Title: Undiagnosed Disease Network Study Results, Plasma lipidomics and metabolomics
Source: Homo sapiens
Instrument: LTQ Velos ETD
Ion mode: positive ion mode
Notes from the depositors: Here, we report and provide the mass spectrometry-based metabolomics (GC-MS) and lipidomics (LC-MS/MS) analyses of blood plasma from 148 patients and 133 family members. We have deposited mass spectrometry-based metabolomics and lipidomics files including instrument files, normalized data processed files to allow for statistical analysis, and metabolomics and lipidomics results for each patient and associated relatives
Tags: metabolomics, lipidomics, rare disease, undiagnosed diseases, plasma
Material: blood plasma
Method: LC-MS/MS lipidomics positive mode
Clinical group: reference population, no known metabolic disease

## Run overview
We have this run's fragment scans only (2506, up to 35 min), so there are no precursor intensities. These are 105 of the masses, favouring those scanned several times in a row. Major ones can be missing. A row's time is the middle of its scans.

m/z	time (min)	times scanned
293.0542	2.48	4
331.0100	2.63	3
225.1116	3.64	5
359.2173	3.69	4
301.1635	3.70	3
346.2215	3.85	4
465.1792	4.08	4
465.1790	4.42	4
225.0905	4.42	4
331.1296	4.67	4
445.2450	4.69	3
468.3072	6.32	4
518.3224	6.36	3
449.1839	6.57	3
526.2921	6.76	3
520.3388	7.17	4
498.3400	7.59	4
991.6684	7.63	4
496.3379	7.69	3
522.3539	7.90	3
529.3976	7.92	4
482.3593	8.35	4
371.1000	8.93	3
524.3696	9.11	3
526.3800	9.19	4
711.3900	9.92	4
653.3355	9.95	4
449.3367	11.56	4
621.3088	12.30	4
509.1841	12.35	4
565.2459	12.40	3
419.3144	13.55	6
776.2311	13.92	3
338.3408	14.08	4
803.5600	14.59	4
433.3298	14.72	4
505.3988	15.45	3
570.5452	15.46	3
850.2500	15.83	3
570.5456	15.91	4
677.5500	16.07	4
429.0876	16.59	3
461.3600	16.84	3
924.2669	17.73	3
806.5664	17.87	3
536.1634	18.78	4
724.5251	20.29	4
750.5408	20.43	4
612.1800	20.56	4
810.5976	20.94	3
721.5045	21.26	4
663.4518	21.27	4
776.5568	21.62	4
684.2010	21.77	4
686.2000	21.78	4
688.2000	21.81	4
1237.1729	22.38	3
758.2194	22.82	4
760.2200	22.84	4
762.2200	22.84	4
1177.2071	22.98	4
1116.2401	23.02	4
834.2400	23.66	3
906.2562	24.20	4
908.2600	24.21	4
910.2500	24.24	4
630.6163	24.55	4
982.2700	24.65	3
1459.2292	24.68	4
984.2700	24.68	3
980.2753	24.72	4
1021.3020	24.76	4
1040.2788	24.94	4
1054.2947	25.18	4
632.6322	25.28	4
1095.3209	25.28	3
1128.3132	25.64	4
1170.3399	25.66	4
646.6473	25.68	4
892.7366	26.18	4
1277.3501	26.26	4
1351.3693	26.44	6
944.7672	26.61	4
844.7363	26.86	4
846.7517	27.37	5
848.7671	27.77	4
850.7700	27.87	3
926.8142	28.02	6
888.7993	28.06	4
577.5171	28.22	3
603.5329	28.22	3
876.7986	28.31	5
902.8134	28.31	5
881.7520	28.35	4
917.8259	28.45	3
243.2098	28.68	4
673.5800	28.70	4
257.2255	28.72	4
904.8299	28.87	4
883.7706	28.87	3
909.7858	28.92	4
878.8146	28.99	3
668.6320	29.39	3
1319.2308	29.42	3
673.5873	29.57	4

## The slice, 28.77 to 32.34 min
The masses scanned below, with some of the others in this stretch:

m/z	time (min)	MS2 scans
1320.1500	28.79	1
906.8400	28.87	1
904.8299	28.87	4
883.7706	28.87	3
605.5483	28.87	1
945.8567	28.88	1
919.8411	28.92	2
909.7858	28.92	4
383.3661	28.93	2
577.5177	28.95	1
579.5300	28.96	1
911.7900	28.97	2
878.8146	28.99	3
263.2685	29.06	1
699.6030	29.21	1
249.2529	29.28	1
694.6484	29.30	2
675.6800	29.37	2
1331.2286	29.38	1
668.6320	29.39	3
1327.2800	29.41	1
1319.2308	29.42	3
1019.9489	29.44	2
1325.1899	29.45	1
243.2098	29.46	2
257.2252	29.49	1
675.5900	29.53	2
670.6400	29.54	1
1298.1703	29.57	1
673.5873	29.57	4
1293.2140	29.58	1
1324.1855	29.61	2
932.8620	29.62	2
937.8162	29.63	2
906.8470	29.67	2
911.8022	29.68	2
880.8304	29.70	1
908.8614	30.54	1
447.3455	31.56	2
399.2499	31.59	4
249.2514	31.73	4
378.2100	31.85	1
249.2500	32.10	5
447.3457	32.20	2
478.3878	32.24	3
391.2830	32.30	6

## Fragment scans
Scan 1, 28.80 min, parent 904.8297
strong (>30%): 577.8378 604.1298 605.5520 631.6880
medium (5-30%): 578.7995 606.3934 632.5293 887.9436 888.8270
Composition C57H110NO6+; not identified further.

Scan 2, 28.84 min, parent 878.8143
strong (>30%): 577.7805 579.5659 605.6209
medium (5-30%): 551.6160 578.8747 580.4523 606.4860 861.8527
Ion formula probably C55H108NO6+. A better scan would help confirm this.

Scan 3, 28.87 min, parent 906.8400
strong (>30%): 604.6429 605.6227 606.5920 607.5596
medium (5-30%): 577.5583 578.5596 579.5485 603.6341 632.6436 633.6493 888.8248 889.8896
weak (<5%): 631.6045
Ion formula probably C57H110NO6+. The selected precursor is its M+2 isotope peak.

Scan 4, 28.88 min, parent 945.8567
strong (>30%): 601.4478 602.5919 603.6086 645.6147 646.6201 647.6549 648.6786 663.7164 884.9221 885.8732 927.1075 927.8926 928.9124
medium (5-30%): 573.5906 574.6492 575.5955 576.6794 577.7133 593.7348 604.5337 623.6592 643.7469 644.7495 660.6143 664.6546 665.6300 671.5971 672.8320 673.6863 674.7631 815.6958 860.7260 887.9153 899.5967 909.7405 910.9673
Ion formula probably C59H113N2O6+. This ion alone may not settle the call.

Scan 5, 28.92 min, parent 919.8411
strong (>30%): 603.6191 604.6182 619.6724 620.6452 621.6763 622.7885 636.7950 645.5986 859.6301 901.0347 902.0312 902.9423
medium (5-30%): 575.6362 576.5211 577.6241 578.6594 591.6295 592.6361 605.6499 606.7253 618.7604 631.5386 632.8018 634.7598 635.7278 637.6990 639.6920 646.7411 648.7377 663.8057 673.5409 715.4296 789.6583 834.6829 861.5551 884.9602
Ion formula probably C57H111N2O6+. This ion alone may not settle the call.

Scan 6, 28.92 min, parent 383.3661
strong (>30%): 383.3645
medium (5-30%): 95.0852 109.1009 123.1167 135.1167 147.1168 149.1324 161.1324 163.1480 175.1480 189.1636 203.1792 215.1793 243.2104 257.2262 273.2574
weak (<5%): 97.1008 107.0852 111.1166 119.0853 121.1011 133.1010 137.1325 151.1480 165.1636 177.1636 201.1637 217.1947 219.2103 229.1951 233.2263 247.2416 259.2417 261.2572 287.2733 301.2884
Ion formula probably C28H47+. Class: Steroids and steroid derivatives.
Peak formulas, by exact mass:
  95.0852: C7H11+
  97.1008: C7H13+
  107.0852: C8H11+
  109.1009: C8H13+
  111.1166: C8H15+
  119.0853: C9H11+
  121.1011: C9H13+
  123.1167: C9H15+
  133.1010: C10H13+
  135.1167: C10H15+
  137.1325: C10H17+
  147.1168: C11H15+
  149.1324: C11H17+
  151.1480: C11H19+
  161.1324: C12H17+
  163.1480: C12H19+
  165.1636: C12H21+
  175.1480: C13H19+
  177.1636: C13H21+
  189.1636: C14H21+
  201.1637: C15H21+
  203.1792: C15H23+
  215.1793: C16H23+
  217.1947: C16H25+
  219.2103: C16H27+
  229.1951: C17H25+
  233.2263: C17H29+
  243.2104: C18H27+
  247.2416: C18H31+
  257.2262: C19H29+
  259.2417: C19H31+
  261.2572: C19H33+
  273.2574: C20H33+
  287.2733: C21H35+ (loss of C7H12)
  301.2884: C22H37+ (loss of C6H10)
  383.3645: C28H47+ (precursor)

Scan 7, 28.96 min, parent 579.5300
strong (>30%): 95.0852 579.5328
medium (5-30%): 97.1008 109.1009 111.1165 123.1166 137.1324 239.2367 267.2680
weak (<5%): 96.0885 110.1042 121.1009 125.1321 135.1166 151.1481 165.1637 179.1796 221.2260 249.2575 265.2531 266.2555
Ion formula probably C37H71O4+.
Peak formulas, by exact mass:
  95.0852: C7H11+
  97.1008: C7H13+
  109.1009: C8H13+
  111.1165: C8H15+
  121.1009: C9H13+
  123.1166: C9H15+
  125.1321: C9H17+
  135.1166: C10H15+
  137.1324: C10H17+
  151.1481: C11H19+
  165.1637: C12H21+
  221.2260: C16H29+
  239.2367: C16H31O+
  249.2575: C18H33+
  267.2680: C18H35O+
  579.5328: C37H71O4+ (precursor)

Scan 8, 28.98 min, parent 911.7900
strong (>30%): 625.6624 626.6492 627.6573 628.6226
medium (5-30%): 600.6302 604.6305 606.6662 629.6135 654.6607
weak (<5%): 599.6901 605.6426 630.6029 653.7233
Ion formula probably C57H106NaO6+. The selected precursor is its M+2 isotope peak.

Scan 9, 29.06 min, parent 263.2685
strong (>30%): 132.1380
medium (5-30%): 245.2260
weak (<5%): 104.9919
Ion formula probably C14H35N2O2+.
Peak formulas, by exact mass:
  132.1380: C7H18NO+

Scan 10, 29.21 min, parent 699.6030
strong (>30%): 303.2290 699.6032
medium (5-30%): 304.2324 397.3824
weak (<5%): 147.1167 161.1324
[M+Na]+ of C47H80O2; probably SE 29:1/18:2, CCCCCC=CCC=CCCCCCCCC(=O)OC1CCC2(C)C(=CCC3C2CCC2(C)C(C(C)CCC(CC)C(C)C)CCC32)C1 or a near isomer. Class: Steroids and steroid derivatives.
Peak formulas, by exact mass:
  147.1167: C11H15+
  161.1324: C12H17+
  303.2290: C18H32NaO2+
  397.3824: C29H49+
  699.6032: C47H80NaO2+ (precursor)

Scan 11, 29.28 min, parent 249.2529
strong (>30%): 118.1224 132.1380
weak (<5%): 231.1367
Low-mass fragments fit 132.1380 C7H18NO+, 118.1224 C6H16NO+.

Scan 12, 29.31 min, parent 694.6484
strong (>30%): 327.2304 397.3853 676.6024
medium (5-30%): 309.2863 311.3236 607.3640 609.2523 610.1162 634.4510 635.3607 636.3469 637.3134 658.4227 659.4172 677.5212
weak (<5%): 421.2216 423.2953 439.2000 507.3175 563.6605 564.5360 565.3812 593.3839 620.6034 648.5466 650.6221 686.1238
Ion formula probably C47H84NO2+.

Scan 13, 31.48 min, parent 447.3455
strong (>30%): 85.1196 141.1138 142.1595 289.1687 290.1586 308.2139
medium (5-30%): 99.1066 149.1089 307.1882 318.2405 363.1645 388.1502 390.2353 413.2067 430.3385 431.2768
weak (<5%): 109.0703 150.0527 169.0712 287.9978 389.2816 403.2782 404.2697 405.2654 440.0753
Ion formula probably C28H47O4+. Much of the strong signal is not assigned to this ion.

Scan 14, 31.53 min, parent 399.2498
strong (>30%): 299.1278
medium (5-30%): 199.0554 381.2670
Composition C18H40O7P+; not identified further. A better scan would help confirm this.

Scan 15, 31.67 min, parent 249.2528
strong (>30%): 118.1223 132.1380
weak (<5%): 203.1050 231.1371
Low-mass fragments fit 132.1380 C7H18NO+, 118.1223 C6H16NO+.

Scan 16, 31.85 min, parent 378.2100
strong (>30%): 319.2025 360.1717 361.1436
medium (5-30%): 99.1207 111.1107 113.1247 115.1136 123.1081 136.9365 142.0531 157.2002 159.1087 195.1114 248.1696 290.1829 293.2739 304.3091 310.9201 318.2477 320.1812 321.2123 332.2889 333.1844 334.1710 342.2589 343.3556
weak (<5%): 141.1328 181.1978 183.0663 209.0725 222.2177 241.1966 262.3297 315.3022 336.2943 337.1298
Ion formula probably C17H32NO8+. A better scan would help confirm this.

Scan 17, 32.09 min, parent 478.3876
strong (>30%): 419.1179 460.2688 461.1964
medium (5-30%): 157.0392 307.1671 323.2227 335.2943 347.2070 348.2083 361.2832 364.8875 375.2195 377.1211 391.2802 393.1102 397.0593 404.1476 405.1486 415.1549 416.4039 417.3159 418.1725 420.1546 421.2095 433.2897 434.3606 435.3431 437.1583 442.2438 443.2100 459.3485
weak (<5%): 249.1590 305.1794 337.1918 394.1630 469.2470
Ion formula probably C29H52NO4+.

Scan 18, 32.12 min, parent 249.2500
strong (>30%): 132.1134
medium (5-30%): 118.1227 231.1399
Unknown.

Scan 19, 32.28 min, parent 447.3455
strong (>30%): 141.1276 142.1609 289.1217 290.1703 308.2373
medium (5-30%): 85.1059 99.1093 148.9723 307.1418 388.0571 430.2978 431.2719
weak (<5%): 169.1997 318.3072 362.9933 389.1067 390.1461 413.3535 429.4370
Ion formula probably C28H47O4+. Much of the strong signal is not assigned to this ion.

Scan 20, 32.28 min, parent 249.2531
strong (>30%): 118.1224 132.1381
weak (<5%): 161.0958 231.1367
Low-mass fragments fit 132.1381 C7H18NO+, 118.1224 C6H16NO+.

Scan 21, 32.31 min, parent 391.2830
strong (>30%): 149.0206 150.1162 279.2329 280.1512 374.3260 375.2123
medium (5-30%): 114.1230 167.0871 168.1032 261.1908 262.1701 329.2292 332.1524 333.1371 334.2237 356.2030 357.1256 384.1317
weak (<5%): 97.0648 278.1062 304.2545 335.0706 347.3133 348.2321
Ion formula probably C24H39O4+. Much of the strong signal is not assigned to this ion.

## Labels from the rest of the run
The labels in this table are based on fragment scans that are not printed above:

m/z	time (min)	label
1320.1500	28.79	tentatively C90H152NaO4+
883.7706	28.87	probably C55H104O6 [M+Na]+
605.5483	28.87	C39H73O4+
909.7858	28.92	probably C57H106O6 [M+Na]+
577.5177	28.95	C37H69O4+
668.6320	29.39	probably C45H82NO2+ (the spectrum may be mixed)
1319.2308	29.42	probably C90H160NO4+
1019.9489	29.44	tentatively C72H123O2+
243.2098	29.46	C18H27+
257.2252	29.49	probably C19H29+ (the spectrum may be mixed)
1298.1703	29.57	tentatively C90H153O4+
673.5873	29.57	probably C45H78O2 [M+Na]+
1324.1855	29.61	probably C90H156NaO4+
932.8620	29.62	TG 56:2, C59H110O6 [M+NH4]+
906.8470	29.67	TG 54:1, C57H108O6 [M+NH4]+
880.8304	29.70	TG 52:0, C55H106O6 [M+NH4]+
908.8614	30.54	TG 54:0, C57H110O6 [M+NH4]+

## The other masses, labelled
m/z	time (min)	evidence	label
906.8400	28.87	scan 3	perhaps an isotope peak of C57H110NO6+
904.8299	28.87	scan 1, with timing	probably [M+NH4]+ of the molecule that gives 909.7858 (C57H106O6)
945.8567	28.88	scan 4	tentatively C59H113N2O6+
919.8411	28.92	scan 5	tentatively C57H111N2O6+
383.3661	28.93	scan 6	tentatively C28H47+
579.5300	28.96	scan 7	tentatively C37H71O4+
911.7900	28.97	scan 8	perhaps an isotope peak of C57H106NaO6+
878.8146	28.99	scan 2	tentatively C55H108NO6+
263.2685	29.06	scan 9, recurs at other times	tentatively C14H35N2O2+ (perhaps background, or a peak's tail)
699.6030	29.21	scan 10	likely SE 29:1/18:2 or an isomer, C47H80O2 [M+Na]+
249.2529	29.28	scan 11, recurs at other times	unknown (perhaps background, or a peak's tail)
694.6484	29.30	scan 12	tentatively C47H84NO2+
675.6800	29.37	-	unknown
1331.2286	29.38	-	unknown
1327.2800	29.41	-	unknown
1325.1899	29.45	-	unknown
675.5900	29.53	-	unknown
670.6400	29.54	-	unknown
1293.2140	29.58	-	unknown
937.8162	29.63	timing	probably [M+Na]+ of the molecule that gives 932.8620 (TG 56:2)
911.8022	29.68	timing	probably [M+Na]+ of the molecule that gives 906.8470 (TG 54:1)
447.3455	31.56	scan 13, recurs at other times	tentatively C28H47O4+ (the spectrum may be mixed) (perhaps background, or a peak's tail)
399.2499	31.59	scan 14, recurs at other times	probably C18H40O7P+ (perhaps background, or a peak's tail)
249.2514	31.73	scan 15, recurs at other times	unknown (perhaps background, or a peak's tail)
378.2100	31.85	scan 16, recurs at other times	tentatively C17H32NO8+ (perhaps background, or a peak's tail)
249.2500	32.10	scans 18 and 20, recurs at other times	unknown (perhaps background, or a peak's tail)
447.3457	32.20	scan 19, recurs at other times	tentatively C28H47O4+ (the spectrum may be mixed) (perhaps background, or a peak's tail)
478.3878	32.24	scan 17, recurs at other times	tentatively C29H52NO4+ (perhaps background, or a peak's tail)
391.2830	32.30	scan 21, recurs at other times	tentatively C24H39O4+ (the spectrum may be mixed) (perhaps background, or a peak's tail)

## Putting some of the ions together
- At 28.92 min, 2 masses probably come from one molecule, C57H106O6: 909.7858 [M+Na]+ and 904.8299 [M+NH4]+.
- At 29.62 min, 2 masses probably come from one molecule, TG 56:2 (C59H110O6): 932.8620 [M+NH4]+ and 937.8162 [M+Na]+.
- At 29.67 min, 2 masses probably come from one molecule, TG 54:1 (C57H108O6): 906.8470 [M+NH4]+ and 911.8022 [M+Na]+.